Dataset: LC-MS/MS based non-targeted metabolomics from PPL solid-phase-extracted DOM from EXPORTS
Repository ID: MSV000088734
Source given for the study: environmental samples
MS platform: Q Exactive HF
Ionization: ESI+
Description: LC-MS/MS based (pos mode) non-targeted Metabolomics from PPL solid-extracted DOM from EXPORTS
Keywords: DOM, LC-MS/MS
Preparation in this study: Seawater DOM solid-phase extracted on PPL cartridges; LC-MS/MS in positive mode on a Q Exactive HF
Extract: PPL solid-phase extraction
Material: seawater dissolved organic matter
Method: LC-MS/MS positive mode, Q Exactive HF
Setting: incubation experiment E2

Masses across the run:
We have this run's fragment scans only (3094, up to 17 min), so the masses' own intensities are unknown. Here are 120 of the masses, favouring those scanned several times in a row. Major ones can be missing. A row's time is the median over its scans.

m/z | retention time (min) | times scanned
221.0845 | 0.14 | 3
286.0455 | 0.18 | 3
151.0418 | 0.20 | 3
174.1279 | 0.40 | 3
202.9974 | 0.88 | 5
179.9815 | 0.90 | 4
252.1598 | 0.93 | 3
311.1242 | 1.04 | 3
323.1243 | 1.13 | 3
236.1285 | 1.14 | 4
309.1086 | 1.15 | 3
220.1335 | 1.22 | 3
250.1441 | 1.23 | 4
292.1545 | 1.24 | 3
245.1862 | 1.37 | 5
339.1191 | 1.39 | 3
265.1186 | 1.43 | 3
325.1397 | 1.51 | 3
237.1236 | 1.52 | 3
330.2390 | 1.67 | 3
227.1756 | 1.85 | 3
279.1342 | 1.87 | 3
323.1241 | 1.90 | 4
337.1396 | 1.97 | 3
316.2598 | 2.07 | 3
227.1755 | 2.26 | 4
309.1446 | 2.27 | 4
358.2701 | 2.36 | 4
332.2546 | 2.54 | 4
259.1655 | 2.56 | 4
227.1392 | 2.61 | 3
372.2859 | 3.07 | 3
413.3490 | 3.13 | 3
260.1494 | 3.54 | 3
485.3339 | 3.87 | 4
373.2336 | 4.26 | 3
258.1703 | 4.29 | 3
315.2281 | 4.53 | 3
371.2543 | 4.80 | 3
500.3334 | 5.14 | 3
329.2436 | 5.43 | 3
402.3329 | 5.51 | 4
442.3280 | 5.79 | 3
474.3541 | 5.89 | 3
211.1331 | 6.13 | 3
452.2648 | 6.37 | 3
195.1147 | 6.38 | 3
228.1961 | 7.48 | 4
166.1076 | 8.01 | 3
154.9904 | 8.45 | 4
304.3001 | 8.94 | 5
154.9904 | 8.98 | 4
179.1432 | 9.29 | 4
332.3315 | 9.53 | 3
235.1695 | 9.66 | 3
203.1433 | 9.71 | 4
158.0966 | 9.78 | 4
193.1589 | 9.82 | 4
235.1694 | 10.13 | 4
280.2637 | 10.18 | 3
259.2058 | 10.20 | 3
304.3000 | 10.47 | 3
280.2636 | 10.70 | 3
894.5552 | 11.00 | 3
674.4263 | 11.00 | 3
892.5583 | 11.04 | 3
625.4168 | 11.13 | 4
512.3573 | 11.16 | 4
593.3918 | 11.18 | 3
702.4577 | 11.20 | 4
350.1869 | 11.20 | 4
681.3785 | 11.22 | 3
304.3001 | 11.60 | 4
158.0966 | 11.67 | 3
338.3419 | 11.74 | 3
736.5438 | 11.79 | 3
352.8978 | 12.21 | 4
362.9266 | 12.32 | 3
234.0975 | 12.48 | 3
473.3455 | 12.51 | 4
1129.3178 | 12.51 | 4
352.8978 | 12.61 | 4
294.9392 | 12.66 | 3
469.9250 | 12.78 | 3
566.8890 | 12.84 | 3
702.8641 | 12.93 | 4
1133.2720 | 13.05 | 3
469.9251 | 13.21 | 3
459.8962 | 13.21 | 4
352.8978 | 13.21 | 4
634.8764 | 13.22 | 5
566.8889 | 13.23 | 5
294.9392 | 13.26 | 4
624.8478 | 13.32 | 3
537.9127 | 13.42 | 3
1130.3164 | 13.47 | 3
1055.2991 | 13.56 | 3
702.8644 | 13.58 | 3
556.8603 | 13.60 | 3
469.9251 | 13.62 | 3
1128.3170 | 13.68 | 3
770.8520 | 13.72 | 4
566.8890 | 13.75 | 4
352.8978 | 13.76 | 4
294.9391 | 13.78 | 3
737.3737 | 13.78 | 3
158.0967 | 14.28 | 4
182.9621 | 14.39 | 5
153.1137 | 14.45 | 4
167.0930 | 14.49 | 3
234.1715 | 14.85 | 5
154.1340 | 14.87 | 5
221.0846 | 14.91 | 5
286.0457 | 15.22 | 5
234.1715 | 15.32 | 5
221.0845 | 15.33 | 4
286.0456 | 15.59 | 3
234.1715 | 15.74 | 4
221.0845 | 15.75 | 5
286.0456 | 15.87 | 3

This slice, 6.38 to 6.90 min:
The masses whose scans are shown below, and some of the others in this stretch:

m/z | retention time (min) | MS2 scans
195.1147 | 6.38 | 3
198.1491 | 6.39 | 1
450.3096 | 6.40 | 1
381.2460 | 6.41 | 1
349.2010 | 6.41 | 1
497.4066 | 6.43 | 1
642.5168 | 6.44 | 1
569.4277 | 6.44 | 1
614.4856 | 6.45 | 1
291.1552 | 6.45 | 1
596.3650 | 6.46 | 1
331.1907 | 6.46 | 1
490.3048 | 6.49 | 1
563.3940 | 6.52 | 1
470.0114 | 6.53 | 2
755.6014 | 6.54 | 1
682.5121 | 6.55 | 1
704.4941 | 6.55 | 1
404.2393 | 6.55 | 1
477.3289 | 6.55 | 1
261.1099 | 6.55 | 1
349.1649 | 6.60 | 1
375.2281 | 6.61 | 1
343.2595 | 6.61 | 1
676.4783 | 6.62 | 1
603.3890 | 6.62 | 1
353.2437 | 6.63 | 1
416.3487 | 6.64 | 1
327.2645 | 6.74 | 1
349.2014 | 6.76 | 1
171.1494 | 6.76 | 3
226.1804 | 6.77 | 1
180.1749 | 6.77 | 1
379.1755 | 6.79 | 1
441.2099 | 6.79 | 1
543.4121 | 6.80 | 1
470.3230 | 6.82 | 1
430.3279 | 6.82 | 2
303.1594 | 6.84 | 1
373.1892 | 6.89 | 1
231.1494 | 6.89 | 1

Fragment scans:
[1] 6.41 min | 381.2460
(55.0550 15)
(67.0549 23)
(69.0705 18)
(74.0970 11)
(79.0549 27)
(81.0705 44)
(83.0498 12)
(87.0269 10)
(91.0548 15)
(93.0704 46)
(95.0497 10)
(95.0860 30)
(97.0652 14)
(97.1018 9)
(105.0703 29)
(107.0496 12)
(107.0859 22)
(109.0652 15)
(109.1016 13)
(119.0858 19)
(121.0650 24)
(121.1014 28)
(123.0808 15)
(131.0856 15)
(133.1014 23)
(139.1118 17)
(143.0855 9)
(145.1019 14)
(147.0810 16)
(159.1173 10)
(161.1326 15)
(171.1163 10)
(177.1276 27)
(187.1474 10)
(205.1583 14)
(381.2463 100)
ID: The ion is best explained as C22H37O3S+.
Annotated peaks: 55.0550 C4H7+ | 67.0549 C5H7+ | 69.0705 C5H9+ | 79.0549 C6H7+ | 81.0705 C6H9+ | 83.0498 C5H7O+ | 87.0269 C4H7S+ | 91.0548 C7H7+ | 93.0704 C7H9+ | 95.0497 C6H7O+ | 95.0860 C7H11+ | 97.0652 C6H9O+ | 97.1018 C7H13+ | 105.0703 C8H9+ | 107.0496 C7H7O+ | 107.0859 C8H11+ | 109.0652 C7H9O+ | 109.1016 C8H13+ | 119.0858 C9H11+ | 121.0650 C8H9O+ | 121.1014 C9H13+ | 123.0808 C8H11O+ | 131.0856 C10H11+ | 133.1014 C10H13+ | 139.1118 C9H15O+ | 143.0855 C11H11+ | 145.1019 C11H13+ | 147.0810 C10H11O+ | 159.1173 C12H15+ | 161.1326 C12H17+ | 177.1276 C12H17O+ | 381.2463 C22H37O3S+ precursor

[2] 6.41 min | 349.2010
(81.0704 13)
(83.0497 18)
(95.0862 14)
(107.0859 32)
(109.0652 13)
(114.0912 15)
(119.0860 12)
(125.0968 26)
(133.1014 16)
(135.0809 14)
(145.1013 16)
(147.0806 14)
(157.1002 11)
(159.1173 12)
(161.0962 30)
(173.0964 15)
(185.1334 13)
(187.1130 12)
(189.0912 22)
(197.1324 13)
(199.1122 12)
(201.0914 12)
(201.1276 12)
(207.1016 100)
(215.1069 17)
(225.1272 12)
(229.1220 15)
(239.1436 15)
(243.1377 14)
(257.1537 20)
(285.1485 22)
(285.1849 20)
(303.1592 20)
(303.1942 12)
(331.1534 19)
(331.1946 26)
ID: Composition C20H29O5+; not identified further. (p = 1.00).
Annotated peaks: 81.0704 C6H9+ | 83.0497 C5H7O+ | 95.0862 C7H11+ | 107.0859 C8H11+ | 109.0652 C7H9O+ | 119.0860 C9H11+ | 125.0968 C8H13O+ | 133.1014 C10H13+ | 135.0809 C9H11O+ | 145.1013 C11H13+ | 147.0806 C10H11O+ | 159.1173 C12H15+ | 161.0962 C11H13O+ | 173.0964 C12H13O+ | 185.1334 C14H17+ | 187.1130 C13H15O+ | 189.0912 C12H13O2+ | 197.1324 C15H17+ | 199.1122 C14H15O+ | 201.0914 C13H13O2+ | 201.1276 C14H17O+ | 207.1016 C12H15O3+ | 215.1069 C14H15O2+ | 239.1436 C17H19O+ | 257.1537 C17H21O2+ (loss of C3H8O3) | 303.1592 C18H23O4+ (loss of C2H6O)

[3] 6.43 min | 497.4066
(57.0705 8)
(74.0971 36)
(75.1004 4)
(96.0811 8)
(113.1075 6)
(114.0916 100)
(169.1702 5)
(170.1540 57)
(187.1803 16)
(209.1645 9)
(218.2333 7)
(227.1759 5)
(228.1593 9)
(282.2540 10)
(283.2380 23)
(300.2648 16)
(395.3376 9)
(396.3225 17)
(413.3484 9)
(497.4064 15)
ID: C27H53N4O4+; most likely C27H52N4O4 as [M+H]+. No structure assigned. (p = 0.97).
Annotated peaks: 57.0705 C4H9+ | 74.0971 C4H12N+ | 96.0811 C6H10N+ | 113.1075 C6H13N2+ | 114.0916 C6H12NO+ | 169.1702 C10H21N2+ | 170.1540 C10H20NO+ | 187.1803 C10H23N2O+ | 227.1759 C12H23N2O2+ | 228.1593 C12H22NO3+ | 300.2648 C16H34N3O2+ | 396.3225 C22H42N3O3+ | 497.4064 C27H53N4O4+ precursor

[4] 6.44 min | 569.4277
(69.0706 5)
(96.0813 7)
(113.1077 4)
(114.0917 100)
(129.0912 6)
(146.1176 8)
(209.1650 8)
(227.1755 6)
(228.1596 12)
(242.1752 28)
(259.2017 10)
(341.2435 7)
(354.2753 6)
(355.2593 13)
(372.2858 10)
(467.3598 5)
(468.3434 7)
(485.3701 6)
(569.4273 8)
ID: C30H57N4O6+; most likely C30H56N4O6 as [M+H]+. No structure assigned. (p = 0.99). Class: Fatty Acyls.
Candidates for C30H56N4O6 [M+H]+, with the chance of each: CCCCC(=O)NCCCCCC(=O)NCCCCCC(=O)NCCCCCC(=O)NCCCCCC(=O)OC (in silico), p=14% | something else, p=86%
Annotated peaks: 69.0706 C5H9+ | 96.0813 C6H10N+ | 113.1077 C6H13N2+ | 114.0917 C6H12NO+ | 129.0912 C7H13O2+ | 146.1176 C7H16NO2+ | 209.1650 C12H21N2O+ | 227.1755 C12H23N2O2+ | 228.1596 C12H22NO3+ | 242.1752 C13H24NO3+ | 259.2017 C13H27N2O3+ | 354.2753 C19H36N3O3+ | 467.3598 C25H47N4O4+ | 485.3701 C25H49N4O5+ (loss of C5H8O) | 569.4273 C30H57N4O6+ precursor

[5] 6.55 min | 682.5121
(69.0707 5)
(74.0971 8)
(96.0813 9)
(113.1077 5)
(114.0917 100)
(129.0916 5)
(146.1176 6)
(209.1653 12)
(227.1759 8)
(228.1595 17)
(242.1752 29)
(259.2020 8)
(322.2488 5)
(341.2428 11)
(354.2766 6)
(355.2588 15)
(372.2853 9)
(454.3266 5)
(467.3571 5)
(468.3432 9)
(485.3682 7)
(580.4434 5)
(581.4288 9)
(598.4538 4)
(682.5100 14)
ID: C36H68N5O7+; most likely C36H67N5O7 as [M+H]+. No structure assigned. (p = 0.95). Class: Fatty Acyls.
Annotated peaks: 69.0707 C5H9+ | 74.0971 C4H12N+ | 96.0813 C6H10N+ | 113.1077 C6H13N2+ | 114.0917 C6H12NO+ | 129.0916 C7H13O2+ | 146.1176 C7H16NO2+ | 209.1653 C12H21N2O+ | 227.1759 C12H23N2O2+ | 228.1595 C12H22NO3+ | 242.1752 C13H24NO3+ | 259.2020 C13H27N2O3+ | 341.2428 C16H31N5O3+• | 354.2766 C19H36N3O3+ | 355.2588 C17H33N5O3+• | 581.4288 C31H57N4O6+ | 682.5100 C36H68N5O7+ precursor

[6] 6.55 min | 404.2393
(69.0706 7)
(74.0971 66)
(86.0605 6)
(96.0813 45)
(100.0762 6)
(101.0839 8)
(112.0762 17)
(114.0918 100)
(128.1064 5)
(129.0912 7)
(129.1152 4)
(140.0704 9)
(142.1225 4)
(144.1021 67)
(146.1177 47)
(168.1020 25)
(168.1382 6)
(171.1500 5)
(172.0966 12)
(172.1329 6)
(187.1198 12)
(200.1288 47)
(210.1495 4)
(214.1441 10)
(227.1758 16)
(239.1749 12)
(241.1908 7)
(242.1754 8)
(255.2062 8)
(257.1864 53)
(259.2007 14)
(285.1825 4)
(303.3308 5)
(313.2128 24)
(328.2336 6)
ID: C18H34N3O7+; most likely C18H33N3O7 as [M+H]+. No structure assigned. (p = 0.91).
Annotated peaks: 69.0706 C5H9+ | 74.0971 C4H12N+ | 86.0605 C4H8NO+ | 96.0813 C6H10N+ | 100.0762 C5H10NO+ | 112.0762 C6H10NO+ | 114.0918 C6H12NO+ | 129.0912 C7H13O2+ | 140.0704 C7H10NO2+ | 142.1225 C8H16NO+ | 144.1021 C7H14NO2+ | 146.1177 C7H16NO2+ | 168.1020 C9H14NO2+ | 168.1382 C10H18NO+ | 171.1500 C9H19N2O+ | 172.0966 C8H14NO3+ | 172.1329 C9H18NO2+ | 200.1288 C10H18NO3+ | 210.1495 C12H20NO2+ | 214.1441 C11H20NO3+ | 227.1758 C12H23N2O2+ | 242.1754 C13H24NO3+ | 257.1864 C13H25N2O3+ | 285.1825 C14H25N2O4+ | 313.2128 C16H29N2O4+ (loss of C2H5NO3)

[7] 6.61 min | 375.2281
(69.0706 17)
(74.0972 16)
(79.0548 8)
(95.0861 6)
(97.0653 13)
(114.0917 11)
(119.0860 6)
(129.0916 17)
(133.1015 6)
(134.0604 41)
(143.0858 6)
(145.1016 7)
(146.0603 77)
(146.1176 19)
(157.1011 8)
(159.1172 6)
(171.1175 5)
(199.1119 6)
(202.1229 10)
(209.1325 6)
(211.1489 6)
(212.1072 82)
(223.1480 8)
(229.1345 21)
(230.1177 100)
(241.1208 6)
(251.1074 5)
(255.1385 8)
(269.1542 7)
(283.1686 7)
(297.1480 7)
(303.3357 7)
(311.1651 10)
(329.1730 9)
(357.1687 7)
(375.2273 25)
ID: C21H31N2O4+; most likely C21H30N2O4 as [M+H]+. No structure assigned. (p = 0.95).
Annotated peaks: 69.0706 C5H9+ | 74.0972 C4H12N+ | 79.0548 C6H7+ | 95.0861 C7H11+ | 97.0653 C6H9O+ | 114.0917 C6H12NO+ | 119.0860 C9H11+ | 129.0916 C7H13O2+ | 133.1015 C10H13+ | 134.0604 C8H8NO+ | 143.0858 C11H11+ | 145.1016 C11H13+ | 146.0603 C9H8NO+ | 146.1176 C7H16NO2+ | 157.1011 C12H13+ | 159.1172 C12H15+ | 171.1175 C13H15+ | 199.1119 C14H15O+ | 202.1229 C13H16NO+ | 209.1325 C16H17+ | 211.1489 C16H19+ | 212.1072 C14H14NO+ | 223.1480 C17H19+ | 229.1345 C14H17N2O+ | 230.1177 C14H16NO2+ | 255.1385 C17H19O2+ | 269.1542 C18H21O2+ | 311.1651 C20H23O3+ | 375.2273 C21H31N2O4+ precursor

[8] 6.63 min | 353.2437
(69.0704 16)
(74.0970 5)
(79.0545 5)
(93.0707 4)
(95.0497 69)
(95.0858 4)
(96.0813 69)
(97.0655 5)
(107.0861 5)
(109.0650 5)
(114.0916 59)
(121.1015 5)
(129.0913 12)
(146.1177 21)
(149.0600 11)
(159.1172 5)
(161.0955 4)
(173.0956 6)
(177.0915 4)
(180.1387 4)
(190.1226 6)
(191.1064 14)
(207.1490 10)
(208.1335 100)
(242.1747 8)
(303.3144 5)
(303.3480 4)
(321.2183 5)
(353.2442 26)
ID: C19H33N2O4+; most likely C19H32N2O4 as [M+H]+. No structure assigned. (p = 0.84).
Annotated peaks: 69.0704 C5H9+ | 74.0970 C4H12N+ | 79.0545 C6H7+ | 93.0707 C7H9+ | 95.0497 C6H7O+ | 95.0858 C7H11+ | 96.0813 C6H10N+ | 97.0655 C6H9O+ | 107.0861 C8H11+ | 109.0650 C7H9O+ | 114.0916 C6H12NO+ | 121.1015 C9H13+ | 129.0913 C7H13O2+ | 146.1177 C7H16NO2+ | 149.0600 C9H9O2+ | 159.1172 C12H15+ | 177.0915 C11H13O2+ | 180.1387 C11H18NO+ | 190.1226 C12H16NO+ | 191.1064 C12H15O2+ | 207.1490 C12H19N2O+ | 208.1335 C12H18NO2+ | 321.2183 C18H29N2O3+ (loss of CH4O) | 353.2442 C19H33N2O4+ precursor

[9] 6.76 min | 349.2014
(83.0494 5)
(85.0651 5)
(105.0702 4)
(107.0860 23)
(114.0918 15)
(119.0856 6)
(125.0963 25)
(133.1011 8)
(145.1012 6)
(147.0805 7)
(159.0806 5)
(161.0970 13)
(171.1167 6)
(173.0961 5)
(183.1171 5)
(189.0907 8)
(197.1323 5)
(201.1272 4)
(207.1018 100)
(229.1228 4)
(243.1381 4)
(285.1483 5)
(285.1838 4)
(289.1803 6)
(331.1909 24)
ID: Composition C20H29O5+; not identified further. (p = 1.00).
Annotated peaks: 83.0494 C5H7O+ | 85.0651 C5H9O+ | 105.0702 C8H9+ | 107.0860 C8H11+ | 119.0856 C9H11+ | 125.0963 C8H13O+ | 133.1011 C10H13+ | 145.1012 C11H13+ | 147.0805 C10H11O+ | 159.0806 C11H11O+ | 161.0970 C11H13O+ | 171.1167 C13H15+ | 173.0961 C12H13O+ | 183.1171 C14H15+ | 189.0907 C12H13O2+ | 197.1323 C15H17+ | 201.1272 C14H17O+ | 207.1018 C12H15O3+ | 229.1228 C15H17O2+ | 243.1381 C16H19O2+ | 289.1803 C18H25O3+ (loss of C2H4O2) | 331.1909 C20H27O4+ (loss of H2O)

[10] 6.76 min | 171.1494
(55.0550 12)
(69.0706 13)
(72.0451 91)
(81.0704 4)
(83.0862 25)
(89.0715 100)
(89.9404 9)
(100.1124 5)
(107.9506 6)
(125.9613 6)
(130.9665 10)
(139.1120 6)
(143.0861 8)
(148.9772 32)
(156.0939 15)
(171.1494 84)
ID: [M+H]+ of C9H18N2O; best candidate, uncertain: 3-Cyclohexyl-1,1-dimethylurea, CN(C)C(=O)NC1CCCCC1. (p = 0.54).
Candidates for C9H18N2O [M+H]+, with the chance of each: 3-Cyclohexyl-1,1-dimethylurea, CN(C)C(=O)NC1CCCCC1, p=54% | something else, p=46%
Annotated peaks: 55.0550 C4H7+ | 69.0706 C5H9+ | 72.0451 C3H6NO+ (loss of C6H13N) | 81.0704 C6H9+ (loss of C3H10N2O) | 83.0862 C6H11+ (loss of C3H8N2O) | 89.0715 C3H9N2O+ (loss of C6H10) | 100.1124 C6H14N+ (loss of C3H5NO) | 171.1494 C9H19N2O+ precursor

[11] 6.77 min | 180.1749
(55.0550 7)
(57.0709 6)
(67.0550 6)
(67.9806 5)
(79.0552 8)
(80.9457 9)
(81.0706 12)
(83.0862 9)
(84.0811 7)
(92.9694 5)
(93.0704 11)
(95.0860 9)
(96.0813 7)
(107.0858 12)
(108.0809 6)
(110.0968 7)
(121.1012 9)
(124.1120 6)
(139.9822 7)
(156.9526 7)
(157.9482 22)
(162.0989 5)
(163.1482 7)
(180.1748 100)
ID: Composition C12H22N+; not identified further. May be an in-source fragment. (p = 1.00).
Annotated peaks: 55.0550 C4H7+ | 57.0709 C4H9+ | 67.0550 C5H7+ | 79.0552 C6H7+ | 81.0706 C6H9+ (loss of C6H13N) | 83.0862 C6H11+ (loss of C6H11N) | 84.0811 C5H10N+ (loss of C7H12) | 93.0704 C7H9+ (loss of C5H13N) | 95.0860 C7H11+ (loss of C5H11N) | 96.0813 C6H10N+ (loss of C6H12) | 107.0858 C8H11+ (loss of C4H11N) | 108.0809 C7H10N+ (loss of C5H12) | 110.0968 C7H12N+ (loss of C5H10) | 121.1012 C9H13+ (loss of C3H9N) | 124.1120 C8H14N+ (loss of C4H8) | 163.1482 C12H19+ (loss of NH3) | 180.1748 C12H22N+ precursor

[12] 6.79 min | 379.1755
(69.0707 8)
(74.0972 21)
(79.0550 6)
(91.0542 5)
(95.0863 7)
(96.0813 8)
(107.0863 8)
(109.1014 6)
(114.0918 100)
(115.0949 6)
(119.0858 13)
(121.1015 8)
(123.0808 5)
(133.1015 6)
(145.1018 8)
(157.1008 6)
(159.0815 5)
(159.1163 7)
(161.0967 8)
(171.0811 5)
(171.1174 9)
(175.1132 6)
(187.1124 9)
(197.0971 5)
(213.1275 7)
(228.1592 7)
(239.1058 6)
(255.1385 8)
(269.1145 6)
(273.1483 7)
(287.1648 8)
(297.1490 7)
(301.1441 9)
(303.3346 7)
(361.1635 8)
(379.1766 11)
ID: Best ion formula, uncertain: C20H27O7+. Much of the strong signal is not assigned to this ion.

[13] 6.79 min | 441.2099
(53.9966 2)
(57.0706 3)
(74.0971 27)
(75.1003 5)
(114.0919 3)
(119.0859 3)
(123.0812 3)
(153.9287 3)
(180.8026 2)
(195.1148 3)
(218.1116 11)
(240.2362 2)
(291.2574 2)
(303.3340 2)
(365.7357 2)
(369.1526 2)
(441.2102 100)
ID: Composition C20H34NaO9+; not identified further. This ion alone may not settle the call.

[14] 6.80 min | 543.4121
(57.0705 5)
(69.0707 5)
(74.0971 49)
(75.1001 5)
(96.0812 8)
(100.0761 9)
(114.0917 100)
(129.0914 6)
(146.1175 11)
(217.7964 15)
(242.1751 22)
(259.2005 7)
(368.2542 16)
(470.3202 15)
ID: Fragments with one fitting formula: 129.0914 C7H13O2+, 114.0917 C6H12NO+, 100.0761 C5H10NO+, 96.0812 C6H10N+, 74.0971 C4H12N+, 57.0705 C4H9+. Candidate ion formulas, none certain: C28H55N4O6+ 0.11. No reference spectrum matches.

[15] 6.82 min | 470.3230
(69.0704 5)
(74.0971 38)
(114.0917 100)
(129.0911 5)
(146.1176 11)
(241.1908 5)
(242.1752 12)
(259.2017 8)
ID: Best ion formula, uncertain: C24H44N3O6+. (p = 0.55).
Annotated peaks: 69.0704 C5H9+ | 74.0971 C4H12N+ | 114.0917 C6H12NO+ | 129.0911 C7H13O2+ | 146.1176 C7H16NO2+ | 242.1752 C13H24NO3+ | 259.2017 C13H27N2O3+

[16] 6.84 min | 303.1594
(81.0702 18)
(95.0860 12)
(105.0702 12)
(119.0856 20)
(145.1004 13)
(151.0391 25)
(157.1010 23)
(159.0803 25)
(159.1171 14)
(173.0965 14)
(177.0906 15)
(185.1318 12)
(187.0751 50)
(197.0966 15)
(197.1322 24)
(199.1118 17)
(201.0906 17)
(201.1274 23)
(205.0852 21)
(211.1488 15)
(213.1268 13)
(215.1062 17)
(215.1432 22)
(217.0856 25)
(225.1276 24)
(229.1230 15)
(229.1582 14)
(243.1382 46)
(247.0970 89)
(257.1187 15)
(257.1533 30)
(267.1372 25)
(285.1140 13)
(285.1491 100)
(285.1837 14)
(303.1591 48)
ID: Composition C18H23O4+; not identified further. (p = 1.00).
Annotated peaks: 81.0702 C6H9+ | 95.0860 C7H11+ | 105.0702 C8H9+ | 119.0856 C9H11+ | 151.0391 C8H7O3+ | 157.1010 C12H13+ | 159.0803 C11H11O+ | 159.1171 C12H15+ | 173.0965 C12H13O+ | 187.0751 C12H11O2+ | 197.0966 C14H13O+ | 197.1322 C15H17+ | 199.1118 C14H15O+ | 201.1274 C14H17O+ | 211.1488 C16H19+ (loss of C2H4O4) | 215.1432 C15H19O+ (loss of C3H4O3) | 225.1276 C16H17O+ (loss of C2H6O3) | 229.1230 C15H17O2+ (loss of C3H6O2) | 243.1382 C16H19O2+ (loss of C2H4O2) | 247.0970 C14H15O4+ (loss of C4H8) | 257.1187 C16H17O3+ (loss of C2H6O) | 285.1491 C18H21O3+ (loss of H2O) | 303.1591 C18H23O4+ precursor

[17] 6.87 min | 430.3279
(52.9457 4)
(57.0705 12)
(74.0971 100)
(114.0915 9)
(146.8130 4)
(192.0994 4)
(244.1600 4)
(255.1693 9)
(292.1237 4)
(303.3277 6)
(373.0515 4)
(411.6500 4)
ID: Best ion formula, uncertain: C22H44N3O5+. This ion alone may not settle the call. (p = 0.54).
Annotated peaks: 57.0705 C4H9+ | 74.0971 C4H12N+ | 114.0915 C6H12NO+ | 192.0994 C6H14N3O4+

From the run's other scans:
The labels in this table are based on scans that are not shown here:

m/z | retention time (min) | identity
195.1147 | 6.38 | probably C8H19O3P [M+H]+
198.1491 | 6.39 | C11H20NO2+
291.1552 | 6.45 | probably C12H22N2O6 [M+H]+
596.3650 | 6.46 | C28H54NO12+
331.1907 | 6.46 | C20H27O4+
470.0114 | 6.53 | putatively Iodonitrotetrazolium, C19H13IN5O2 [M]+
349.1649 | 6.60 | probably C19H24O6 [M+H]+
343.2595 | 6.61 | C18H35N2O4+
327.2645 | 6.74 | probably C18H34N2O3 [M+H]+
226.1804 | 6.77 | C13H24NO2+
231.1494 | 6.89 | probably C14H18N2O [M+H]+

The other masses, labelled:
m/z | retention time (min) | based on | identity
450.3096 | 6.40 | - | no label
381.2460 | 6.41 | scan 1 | C22H37O3S+
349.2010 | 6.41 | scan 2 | C20H29O5+
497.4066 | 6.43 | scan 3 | probably C27H52N4O4 [M+H]+
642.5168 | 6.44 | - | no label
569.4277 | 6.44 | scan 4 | probably C30H56N4O6 [M+H]+
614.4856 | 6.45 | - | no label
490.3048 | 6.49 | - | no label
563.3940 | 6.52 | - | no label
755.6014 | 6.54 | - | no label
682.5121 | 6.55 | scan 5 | probably C36H67N5O7 [M+H]+
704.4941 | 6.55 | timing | probably [M+Na]+ of the molecule that gives 682.5121 (C36H67N5O7)
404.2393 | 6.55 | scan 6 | probably C18H33N3O7 [M+H]+
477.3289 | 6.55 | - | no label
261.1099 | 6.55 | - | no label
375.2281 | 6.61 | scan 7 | probably C21H30N2O4 [M+H]+
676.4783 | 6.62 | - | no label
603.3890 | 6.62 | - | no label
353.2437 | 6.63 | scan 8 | probably C19H32N2O4 [M+H]+
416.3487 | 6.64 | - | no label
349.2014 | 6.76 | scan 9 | C20H29O5+
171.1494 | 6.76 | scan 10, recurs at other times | tentatively 3-Cyclohexyl-1,1-dimethylurea, C9H18N2O [M+H]+ (perhaps background, or a peak's tail)
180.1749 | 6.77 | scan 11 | C12H22N+
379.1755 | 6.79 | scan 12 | tentatively C20H27O7+ (the spectrum may be mixed)
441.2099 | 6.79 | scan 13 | probably C20H34NaO9+
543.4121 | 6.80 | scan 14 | no label
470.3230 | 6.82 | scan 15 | tentatively C24H44N3O6+
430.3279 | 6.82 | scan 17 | tentatively C22H44N3O5+
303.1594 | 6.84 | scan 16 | C18H23O4+
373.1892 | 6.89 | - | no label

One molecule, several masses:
- At 6.55 min, 2 masses probably come from one molecule, C36H67N5O7: 682.5121 [M+H]+ and 704.4941 [M+Na]+.